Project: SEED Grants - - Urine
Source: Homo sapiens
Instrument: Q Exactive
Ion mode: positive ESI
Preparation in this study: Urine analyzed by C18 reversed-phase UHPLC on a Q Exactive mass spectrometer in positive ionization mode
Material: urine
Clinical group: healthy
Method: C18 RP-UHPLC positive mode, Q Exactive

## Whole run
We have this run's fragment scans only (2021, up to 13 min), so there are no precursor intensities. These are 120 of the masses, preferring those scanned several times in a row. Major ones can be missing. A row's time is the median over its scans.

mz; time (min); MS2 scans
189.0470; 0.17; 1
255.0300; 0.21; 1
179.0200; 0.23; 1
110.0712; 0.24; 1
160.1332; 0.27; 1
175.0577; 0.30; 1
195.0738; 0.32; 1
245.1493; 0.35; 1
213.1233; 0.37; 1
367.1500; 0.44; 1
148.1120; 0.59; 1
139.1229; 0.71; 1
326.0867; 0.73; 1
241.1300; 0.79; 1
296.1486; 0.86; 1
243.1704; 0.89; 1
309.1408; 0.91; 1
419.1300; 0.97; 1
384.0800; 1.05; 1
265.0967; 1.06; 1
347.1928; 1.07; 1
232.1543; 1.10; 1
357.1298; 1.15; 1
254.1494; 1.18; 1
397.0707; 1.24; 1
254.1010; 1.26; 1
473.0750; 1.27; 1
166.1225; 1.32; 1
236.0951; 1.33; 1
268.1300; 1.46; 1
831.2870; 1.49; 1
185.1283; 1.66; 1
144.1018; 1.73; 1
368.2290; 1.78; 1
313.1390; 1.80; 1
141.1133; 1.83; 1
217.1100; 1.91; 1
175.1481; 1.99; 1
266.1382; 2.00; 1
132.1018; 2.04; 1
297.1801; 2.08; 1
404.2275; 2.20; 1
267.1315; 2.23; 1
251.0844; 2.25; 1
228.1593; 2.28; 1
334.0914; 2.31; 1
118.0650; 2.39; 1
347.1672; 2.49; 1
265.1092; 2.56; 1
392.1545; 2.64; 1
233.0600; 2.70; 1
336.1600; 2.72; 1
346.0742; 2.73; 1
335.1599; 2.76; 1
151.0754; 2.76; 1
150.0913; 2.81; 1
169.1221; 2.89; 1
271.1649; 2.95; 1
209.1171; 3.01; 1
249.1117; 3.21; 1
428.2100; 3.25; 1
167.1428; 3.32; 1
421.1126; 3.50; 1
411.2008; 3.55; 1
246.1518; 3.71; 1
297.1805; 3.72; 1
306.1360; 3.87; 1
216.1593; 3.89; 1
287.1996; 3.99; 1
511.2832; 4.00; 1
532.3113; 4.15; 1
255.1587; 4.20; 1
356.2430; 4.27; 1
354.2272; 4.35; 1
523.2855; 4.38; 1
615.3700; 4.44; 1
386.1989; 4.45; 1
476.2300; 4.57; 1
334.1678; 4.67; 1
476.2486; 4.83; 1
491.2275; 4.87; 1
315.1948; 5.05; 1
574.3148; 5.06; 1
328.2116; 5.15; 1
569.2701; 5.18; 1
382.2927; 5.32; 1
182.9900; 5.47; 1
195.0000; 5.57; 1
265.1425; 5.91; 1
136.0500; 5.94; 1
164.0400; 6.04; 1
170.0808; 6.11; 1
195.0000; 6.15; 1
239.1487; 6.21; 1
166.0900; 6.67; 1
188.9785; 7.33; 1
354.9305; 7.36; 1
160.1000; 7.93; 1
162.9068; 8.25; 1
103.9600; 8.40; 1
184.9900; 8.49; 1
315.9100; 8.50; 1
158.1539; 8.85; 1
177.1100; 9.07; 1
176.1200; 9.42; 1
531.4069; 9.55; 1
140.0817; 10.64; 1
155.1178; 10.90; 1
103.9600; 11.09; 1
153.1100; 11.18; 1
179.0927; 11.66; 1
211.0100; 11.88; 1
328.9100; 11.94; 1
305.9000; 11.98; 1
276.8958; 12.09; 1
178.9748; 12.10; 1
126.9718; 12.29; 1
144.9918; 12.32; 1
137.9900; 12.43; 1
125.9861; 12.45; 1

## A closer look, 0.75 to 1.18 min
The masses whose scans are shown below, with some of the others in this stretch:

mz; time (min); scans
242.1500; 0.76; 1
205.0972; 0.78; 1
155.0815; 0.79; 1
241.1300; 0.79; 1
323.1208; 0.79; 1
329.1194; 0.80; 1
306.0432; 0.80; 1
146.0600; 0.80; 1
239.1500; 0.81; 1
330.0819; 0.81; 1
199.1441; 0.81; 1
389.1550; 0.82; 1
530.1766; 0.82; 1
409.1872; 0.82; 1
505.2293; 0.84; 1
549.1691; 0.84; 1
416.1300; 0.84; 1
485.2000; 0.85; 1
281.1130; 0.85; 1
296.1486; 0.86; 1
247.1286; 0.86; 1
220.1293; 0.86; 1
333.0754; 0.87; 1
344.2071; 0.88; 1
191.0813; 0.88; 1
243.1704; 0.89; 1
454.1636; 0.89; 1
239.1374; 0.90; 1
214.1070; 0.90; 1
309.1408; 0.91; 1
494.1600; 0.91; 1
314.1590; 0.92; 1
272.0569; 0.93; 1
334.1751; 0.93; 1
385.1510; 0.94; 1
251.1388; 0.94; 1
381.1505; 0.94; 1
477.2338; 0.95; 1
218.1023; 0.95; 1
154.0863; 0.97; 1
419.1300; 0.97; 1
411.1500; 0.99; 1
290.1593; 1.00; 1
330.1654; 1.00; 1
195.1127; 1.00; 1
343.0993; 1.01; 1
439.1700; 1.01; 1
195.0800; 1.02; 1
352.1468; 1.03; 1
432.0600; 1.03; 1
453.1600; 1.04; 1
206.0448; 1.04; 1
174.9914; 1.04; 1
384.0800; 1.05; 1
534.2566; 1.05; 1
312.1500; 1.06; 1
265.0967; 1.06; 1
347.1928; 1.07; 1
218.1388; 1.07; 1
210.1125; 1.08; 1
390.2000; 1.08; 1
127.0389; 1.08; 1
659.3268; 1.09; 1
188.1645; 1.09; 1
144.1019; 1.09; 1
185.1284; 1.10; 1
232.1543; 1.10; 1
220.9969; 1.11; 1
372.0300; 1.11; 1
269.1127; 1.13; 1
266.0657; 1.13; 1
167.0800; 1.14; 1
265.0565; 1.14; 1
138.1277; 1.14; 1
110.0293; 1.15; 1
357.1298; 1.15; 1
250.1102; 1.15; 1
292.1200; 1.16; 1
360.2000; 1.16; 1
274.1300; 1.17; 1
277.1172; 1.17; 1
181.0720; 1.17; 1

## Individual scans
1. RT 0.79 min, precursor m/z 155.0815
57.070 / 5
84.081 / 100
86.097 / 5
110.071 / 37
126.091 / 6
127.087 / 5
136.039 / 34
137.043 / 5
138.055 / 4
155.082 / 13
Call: Assigned product ions: 138.055 C7H8NO2+, 127.087 C6H11N2O+, 84.081 C5H10N+, 57.070 C4H9+. Ion C7H11N2O2+, likely [M+H]+ of C7H10N2O2; structure open.

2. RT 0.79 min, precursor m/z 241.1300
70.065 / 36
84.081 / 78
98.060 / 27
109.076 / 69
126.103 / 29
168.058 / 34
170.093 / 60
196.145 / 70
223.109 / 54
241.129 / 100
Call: Peaks explained: 170.093 C7H12N3O2+, 126.103 C6H12N3+, 109.076 C6H9N2+, 98.060 C5H8NO+, 84.081 C5H10N+, 70.065 C4H8N+. Likely Anserine, Cn1cncc1CC(NC(=O)CCN)C(=O)O or a close isomer (C10H16N4O3, [M+H]+).
Ranked candidates for C10H16N4O3 [M+H]+:
Anserine, Cn1cncc1CC(NC(=O)CCN)C(=O)O, p=0.32
Balenine, Cn1cnc(CC(NC(=O)CCN)C(=O)O)c1, p=0.04
something else, p=0.64

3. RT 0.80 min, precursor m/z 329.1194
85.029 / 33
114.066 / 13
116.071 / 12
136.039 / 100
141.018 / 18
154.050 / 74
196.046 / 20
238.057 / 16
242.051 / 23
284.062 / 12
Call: Losses from the precursor: C2H7N to 284.062, C3H9NO2 to 238.057. Low-mass fragments fit 116.071 C5H10NO2+, 114.066 C4H8N3O+, 85.029 C4H5O2+. No confident formula. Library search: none.

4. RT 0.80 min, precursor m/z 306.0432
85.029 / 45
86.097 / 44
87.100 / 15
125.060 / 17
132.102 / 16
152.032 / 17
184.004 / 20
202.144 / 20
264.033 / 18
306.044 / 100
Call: Losses from the precursor: C2H2O to 264.033. Best ion formula, uncertain: C9H17NNaO5S2+. Another ion of the same compound would help confirm this.

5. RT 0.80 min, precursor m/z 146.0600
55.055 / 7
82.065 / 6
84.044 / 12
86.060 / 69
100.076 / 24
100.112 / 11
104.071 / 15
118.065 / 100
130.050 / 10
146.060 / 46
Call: Losses from the precursor: CO to 118.065. Ion formula C9H8NO+; adduct and structure open.

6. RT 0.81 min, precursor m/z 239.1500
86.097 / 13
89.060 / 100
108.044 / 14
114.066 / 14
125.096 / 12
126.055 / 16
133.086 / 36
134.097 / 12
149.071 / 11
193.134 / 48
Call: Low-mass fragments fit 133.086 C6H13O3+, 126.055 C6H8NO2+, 114.066 C4H8N3O+, 108.044 C6H6NO+, 89.060 C4H9O2+. No confident formula. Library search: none.

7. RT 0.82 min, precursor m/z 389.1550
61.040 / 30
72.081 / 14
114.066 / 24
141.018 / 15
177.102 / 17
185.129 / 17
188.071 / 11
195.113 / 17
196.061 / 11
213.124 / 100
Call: Losses from the precursor: C6H8O6 to 213.124. Fragments: 213.124 C10H17N2O3+, 195.113 C10H15N2O2+, 185.129 C9H17N2O2+, 177.102 C10H13N2O+, 141.018 C6H5O4+, 72.081 C4H10N+. Best ion formula, uncertain: C16H25N2O9+.

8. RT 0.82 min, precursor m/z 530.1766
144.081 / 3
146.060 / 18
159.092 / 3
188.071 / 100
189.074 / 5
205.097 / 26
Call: Formula candidates: C25H28N3O10+, score 0.12. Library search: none.

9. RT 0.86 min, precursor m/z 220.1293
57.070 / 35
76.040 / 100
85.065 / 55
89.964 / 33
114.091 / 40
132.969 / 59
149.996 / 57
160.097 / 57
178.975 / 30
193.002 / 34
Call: Low-mass fragments fit 160.097 C7H14NO3+, 114.091 C6H12NO+, 85.065 C5H9O+, 76.040 C2H6NO2+, 57.070 C4H9+. No confident formula. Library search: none.

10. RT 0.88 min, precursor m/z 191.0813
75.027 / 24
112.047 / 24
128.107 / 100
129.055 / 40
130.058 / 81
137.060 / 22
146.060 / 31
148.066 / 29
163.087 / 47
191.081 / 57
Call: Losses from the precursor: CO to 163.087, CH3NO to 146.060. Low-mass fragments fit 128.107 C7H14NO+. No confident formula. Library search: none.

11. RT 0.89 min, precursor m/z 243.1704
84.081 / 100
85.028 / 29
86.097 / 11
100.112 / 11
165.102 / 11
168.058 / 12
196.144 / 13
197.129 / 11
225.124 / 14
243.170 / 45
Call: Losses from the precursor: C2H6O to 197.129. Fragment formulas: 197.129 C10H17N2O2+, 165.102 C9H13N2O+, 100.112 C6H14N+, 86.097 C5H12N+, 85.028 C4H5O2+, 84.081 C5H10N+. Best ion formula, uncertain: C12H23N2O3+.

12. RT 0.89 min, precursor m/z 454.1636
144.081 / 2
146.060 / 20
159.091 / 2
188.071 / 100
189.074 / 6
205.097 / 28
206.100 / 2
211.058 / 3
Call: Formula candidates: C20H28N3O7S+, score 0.69. If right, neutral C20H27N3O7S, [M+H]+. Assuming C20H28N3O7S+: peaks explained: 205.097 C11H13N2O2+, 188.071 C11H10NO2+, 146.060 C9H8NO+. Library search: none.

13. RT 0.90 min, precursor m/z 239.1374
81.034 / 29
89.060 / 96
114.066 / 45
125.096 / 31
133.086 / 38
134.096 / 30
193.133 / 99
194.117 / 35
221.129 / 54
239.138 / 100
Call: Ion C12H19N2O3+, likely [M+H]+ of C12H18N2O3; structure open. This scan alone may not settle the call.

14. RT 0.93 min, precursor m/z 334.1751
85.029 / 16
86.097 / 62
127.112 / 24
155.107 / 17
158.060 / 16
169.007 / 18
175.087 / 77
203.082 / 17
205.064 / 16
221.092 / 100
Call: Reads as calcium adduct ion (CaC11H31N2O5Na+).

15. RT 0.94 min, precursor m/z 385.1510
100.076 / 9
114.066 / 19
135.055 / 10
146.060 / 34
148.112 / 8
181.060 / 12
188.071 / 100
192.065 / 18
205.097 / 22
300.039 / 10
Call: Low-mass fragments fit 148.112 C10H14N+, 114.066 C4H8N3O+, 100.076 C5H10NO+. Formula candidates: C19H21N4O5+, score 0.25. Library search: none.

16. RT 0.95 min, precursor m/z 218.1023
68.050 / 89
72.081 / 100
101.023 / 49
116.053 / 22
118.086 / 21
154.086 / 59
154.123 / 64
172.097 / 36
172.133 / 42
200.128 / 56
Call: Losses from the precursor: CH2O2 to 172.097, CH2O2 + H2O to 154.086. Assigned product ions: 154.086 C8H12NO2+, 101.023 C4H5O3+, 72.081 C4H10N+, 68.050 C4H6N+. [M+H]+ of C9H15NO5; best candidate, uncertain: 2-(3-carboxypropanoylamino)-3-methylbutanoic acid, CC(C)C(NC(=O)CCC(=O)O)C(=O)O.
Ranked candidates for C9H15NO5 [M+H]+:
2-(3-carboxypropanoylamino)-3-methylbutanoic acid, CC(C)C(NC(=O)CCC(=O)O)C(=O)O, p=0.67
N-(3-carboxypropanoyl)-norvaline, CCCC(NC(=O)CCC(=O)O)C(=O)O, p=0.04
something else, p=0.29

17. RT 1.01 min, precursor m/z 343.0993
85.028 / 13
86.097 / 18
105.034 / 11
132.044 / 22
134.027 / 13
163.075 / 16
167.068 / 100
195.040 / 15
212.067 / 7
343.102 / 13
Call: Losses from the precursor: C6H8O6 to 167.068. Low-mass fragments fit 86.097 C5H12N+, 85.028 C4H5O2+. No confident formula. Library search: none.

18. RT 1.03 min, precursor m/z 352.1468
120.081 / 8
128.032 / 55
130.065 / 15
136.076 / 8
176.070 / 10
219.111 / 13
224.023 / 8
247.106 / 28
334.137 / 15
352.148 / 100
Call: Assigned product ions: 334.137 C14H21N3NaO5+, 247.106 C11H16N2NaO3+, 130.065 C9H8N+, 128.032 C3H7NNaO3+. Ion C14H23N3NaO6+, likely [M+Na]+ of C14H23N3O6; structure open.

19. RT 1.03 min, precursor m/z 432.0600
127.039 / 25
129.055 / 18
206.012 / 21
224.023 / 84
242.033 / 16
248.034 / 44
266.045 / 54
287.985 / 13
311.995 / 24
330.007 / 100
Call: Low-mass fragments fit 129.055 C6H9O3+, 127.039 C6H7O3+. No confident formula. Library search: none.

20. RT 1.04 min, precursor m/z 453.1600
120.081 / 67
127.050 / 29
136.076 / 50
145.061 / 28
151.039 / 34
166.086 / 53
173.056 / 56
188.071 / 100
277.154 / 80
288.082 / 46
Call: Fragment formulas: 277.154 C15H21N2O3+, 188.071 C11H10NO2+, 173.056 C6H9N2O4+, 166.086 C9H12NO2+, 136.076 C8H10NO+, 120.081 C8H10N+. Ion C19H25N4O9+, likely [M+H]+ of C19H24N4O9; structure open.
Ranked candidates for C19H24N4O9 [M+H]+:
NCC(=O)NC(CC(=O)O)C(=O)NC(CC(=O)O)C(=O)NC(Cc1ccccc1)C(=O)O (in silico), p=0.07
NC(CC(=O)O)C(=O)NCC(=O)NC(CC(=O)O)C(=O)NC(Cc1ccccc1)C(=O)O (in silico), p=0.04
something else, p=0.89

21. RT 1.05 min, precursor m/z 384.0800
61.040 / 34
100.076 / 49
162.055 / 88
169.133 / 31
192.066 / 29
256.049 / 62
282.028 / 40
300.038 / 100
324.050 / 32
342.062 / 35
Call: Formula candidates: C11H19N3O10P+, score 0.54. If right, neutral C11H18N3O10P, [M+H]+. Assuming C11H19N3O10P+: assigned ions: 300.038 C10H11N3O6P+, 256.049 C9H11N3O4P+, 162.055 C9H8NO2+. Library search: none.

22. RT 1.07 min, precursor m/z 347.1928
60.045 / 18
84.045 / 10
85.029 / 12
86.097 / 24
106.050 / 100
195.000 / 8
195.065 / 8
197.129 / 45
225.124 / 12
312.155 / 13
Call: Appears at about the same time as scan 18, and the two masses fit one molecule, C14H23N3O6, as [M+Na]+ there and [M+NH4]+ here. That would make the ion C14H27N4O6+.
Ranked candidates:
Gln-Ile-Ser, CCC(C)C(NC(=O)C(N)CCC(N)=O)C(=O)NC(CO)C(=O)O as [M+H]+, p=0.05
Gln-Leu-Ser, CC(C)CC(NC(=O)C(N)CCC(N)=O)C(=O)NC(CO)C(=O)O as [M+H]+, p=0.05
CC(C)CC(NC(=O)C1CCC(=O)N1)C(=O)NC(CO)C(=O)O as [M+NH4]+ (in silico), p=0.04
something else, p=0.86

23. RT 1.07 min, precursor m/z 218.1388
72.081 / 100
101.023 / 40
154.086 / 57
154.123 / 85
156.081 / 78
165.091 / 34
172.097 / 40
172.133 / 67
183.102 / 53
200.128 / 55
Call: Assigned product ions: 154.123 C9H16NO+, 72.081 C4H10N+. Ion formula C10H20NO4+; adduct and structure open.

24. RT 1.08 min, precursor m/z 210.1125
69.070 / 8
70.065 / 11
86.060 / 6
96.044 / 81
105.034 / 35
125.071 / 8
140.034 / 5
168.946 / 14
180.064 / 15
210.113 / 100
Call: Fragments: 105.034 C7H5O+, 96.044 C5H6NO+, 70.065 C4H8N+, 69.070 C5H9+. Ion C11H16NO3+, likely [M+H]+ of C11H15NO3; structure open.

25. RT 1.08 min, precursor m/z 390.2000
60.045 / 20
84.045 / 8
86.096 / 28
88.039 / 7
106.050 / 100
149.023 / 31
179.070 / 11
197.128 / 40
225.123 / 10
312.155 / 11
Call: Losses from the precursor: C6H6 to 312.155. Low-mass fragments fit 106.050 C3H8NO3+, 88.039 C3H6NO2+, 86.096 C5H12N+, 84.045 C4H6NO+, 60.045 C2H6NO+. No confident formula. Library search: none.

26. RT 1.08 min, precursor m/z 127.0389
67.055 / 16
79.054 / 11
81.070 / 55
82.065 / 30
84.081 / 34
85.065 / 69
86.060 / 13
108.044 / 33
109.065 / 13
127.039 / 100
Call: Low-mass fragments fit 79.054 C6H7+, 67.055 C5H7+. No confident formula. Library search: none.

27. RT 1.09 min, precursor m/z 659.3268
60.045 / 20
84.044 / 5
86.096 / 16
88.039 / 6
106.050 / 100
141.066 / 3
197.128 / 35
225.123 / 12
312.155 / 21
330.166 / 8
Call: Best ion formula, uncertain: C28H47N6O12+. This scan alone may not settle the call.
Ranked candidates for C14H23N3O6 [2M+H]+:
CC(C)CC(NC(=O)C1CCC(=O)N1)C(=O)NC(CO)C(=O)O (in silico), p=0.14
something else, p=0.86

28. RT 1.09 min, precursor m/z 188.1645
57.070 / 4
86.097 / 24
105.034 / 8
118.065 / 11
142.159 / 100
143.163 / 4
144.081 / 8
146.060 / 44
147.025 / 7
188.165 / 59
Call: Peaks explained: 142.159 C9H20N+, 86.097 C5H12N+, 57.070 C4H9+. Ion C10H22NO2+, likely [M+H]+ of C10H21NO2; structure open.

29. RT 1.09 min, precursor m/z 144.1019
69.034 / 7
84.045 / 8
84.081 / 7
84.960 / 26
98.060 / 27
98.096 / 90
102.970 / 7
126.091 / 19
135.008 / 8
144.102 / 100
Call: Assigned ions: 126.091 C7H12NO+, 98.096 C6H12N+, 98.060 C5H8NO+, 84.045 C4H6NO+. Ion formula C7H14NO2+; adduct and structure open.

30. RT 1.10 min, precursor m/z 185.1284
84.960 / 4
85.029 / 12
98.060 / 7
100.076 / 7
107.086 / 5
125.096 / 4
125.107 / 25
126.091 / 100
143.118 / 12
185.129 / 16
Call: Assigned ions: 126.091 C7H12NO+, 125.107 C7H13N2+. Ion C9H17N2O2+, likely [M+H]+ of C9H16N2O2; structure open.
Ranked candidates for C9H16N2O2 [M+H]+:
N-[3-(2-oxopyrrolidin-1-yl)propyl]acetamide, CC(=O)NCCCN1CCCC1=O, p=0.48
something else, p=0.52

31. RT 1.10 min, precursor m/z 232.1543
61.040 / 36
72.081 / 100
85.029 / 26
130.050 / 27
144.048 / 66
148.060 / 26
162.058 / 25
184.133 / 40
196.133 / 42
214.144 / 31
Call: Fragment formulas: 196.133 C11H18NO2+, 72.081 C4H10N+. Ion formula C11H22NO4+; adduct and structure open.

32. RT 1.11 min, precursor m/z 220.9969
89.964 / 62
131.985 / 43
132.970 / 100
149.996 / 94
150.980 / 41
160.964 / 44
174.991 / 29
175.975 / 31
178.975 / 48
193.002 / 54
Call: Likely inorganic or metal-containing ion.

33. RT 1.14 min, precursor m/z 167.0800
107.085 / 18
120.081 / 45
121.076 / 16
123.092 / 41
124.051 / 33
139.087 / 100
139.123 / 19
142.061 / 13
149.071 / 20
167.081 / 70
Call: Low-mass fragments fit 139.087 C7H11N2O+, 124.051 C5H6N3O+, 123.092 C7H11N2+, 121.076 C7H9N2+, 120.081 C8H10N+. No confident formula. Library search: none.

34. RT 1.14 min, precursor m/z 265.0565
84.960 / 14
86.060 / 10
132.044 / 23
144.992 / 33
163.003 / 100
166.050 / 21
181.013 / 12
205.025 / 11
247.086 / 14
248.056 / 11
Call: Low-mass fragments fit 86.060 C4H8NO+. No confident formula. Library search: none.

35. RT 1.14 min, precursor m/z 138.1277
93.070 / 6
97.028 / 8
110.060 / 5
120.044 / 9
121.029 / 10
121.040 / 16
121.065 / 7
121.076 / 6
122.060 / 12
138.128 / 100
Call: Losses from the precursor: C2H7N to 93.070. Best ion formula, uncertain: C9H16N+.

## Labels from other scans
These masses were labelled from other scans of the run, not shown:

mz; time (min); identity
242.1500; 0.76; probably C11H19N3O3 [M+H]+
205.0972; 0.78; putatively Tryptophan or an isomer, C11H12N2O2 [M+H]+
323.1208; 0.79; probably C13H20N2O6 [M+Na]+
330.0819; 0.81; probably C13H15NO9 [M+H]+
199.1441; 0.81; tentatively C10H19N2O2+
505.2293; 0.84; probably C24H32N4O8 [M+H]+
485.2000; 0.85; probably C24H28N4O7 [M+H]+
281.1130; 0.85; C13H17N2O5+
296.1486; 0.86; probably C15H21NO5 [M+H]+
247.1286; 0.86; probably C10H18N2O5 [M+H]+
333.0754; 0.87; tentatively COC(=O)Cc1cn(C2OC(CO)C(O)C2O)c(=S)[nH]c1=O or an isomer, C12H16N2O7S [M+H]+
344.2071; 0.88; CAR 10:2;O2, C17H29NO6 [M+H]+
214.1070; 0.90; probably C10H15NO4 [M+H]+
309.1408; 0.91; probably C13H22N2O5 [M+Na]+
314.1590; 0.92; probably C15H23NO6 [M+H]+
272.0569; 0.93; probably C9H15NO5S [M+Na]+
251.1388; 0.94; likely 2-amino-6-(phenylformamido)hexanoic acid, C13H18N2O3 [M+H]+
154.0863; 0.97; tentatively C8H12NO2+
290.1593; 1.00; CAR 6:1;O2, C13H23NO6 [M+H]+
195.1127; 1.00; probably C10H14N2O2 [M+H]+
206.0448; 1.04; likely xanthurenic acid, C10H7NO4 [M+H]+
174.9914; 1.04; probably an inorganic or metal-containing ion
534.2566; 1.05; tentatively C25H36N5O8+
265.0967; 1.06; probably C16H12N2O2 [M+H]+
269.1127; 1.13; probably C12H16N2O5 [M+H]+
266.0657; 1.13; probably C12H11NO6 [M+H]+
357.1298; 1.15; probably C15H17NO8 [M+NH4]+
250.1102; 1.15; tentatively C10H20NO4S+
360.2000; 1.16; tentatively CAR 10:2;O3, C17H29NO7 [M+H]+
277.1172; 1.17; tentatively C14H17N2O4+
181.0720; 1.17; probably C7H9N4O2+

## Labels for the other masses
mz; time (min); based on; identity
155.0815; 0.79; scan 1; probably C7H10N2O2 [M+H]+
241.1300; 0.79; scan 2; likely Anserine or an isomer, C10H16N4O3 [M+H]+
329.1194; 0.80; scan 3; unknown
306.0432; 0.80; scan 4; tentatively C9H17NNaO5S2+
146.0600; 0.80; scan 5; probably C9H8NO+
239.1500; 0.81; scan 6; unknown
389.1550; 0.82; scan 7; tentatively C16H25N2O9+
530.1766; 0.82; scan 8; unknown
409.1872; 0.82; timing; probably [2M+H]+ of the molecule that gives 205.0972 (putatively Tryptophan or an isomer)
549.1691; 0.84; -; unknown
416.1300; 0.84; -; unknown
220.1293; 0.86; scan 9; unknown
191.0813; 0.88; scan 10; unknown
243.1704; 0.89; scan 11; tentatively C12H23N2O3+
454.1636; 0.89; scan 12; unknown
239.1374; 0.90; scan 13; probably C12H18N2O3 [M+H]+
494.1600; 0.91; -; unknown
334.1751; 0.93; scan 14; probably a calcium adduct ion
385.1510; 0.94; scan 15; unknown
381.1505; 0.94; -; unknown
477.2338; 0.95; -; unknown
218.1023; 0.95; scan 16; tentatively 2-(3-carboxypropanoylamino)-3-methylbutanoic acid, C9H15NO5 [M+H]+
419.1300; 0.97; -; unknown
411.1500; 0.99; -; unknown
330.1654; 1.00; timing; probably [M+H]+ of the molecule that gives 347.1928 (C14H23N3O6)
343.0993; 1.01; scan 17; unknown
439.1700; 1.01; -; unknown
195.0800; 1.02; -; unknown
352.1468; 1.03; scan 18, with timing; probably [M+Na]+ of the molecule that gives 347.1928 (C14H23N3O6)
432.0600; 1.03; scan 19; unknown
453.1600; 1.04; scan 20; probably C19H24N4O9 [M+H]+
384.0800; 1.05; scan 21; unknown
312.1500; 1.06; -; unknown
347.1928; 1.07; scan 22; probably C14H23N3O6 [M+NH4]+
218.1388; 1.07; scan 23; C10H20NO4+
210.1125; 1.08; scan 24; probably C11H15NO3 [M+H]+
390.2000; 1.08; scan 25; unknown
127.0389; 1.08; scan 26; unknown
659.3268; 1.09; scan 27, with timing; probably [2M+H]+ of the molecule that gives 347.1928 (C14H23N3O6)
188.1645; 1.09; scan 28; probably C10H21NO2 [M+H]+
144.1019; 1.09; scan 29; C7H14NO2+
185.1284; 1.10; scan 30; probably C9H16N2O2 [M+H]+
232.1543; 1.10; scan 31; C11H22NO4+
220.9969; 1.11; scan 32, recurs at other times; probably an inorganic or metal-containing ion (perhaps background, or a peak's tail)
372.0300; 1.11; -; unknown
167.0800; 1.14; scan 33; unknown
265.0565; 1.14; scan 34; unknown
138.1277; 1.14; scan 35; tentatively C9H16N+
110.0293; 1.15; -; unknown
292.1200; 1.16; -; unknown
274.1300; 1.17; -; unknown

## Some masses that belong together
- At 0.78 min, 2 masses probably come from one molecule, putatively Tryptophan or an isomer (C11H12N2O2): 205.0972 [M+H]+ and 409.1872 [2M+H]+.
- At 1.07 min, 4 masses probably come from one molecule, C14H23N3O6: 347.1928 [M+NH4]+, 330.1654 [M+H]+, 352.1468 [M+Na]+ and 659.3268 [2M+H]+.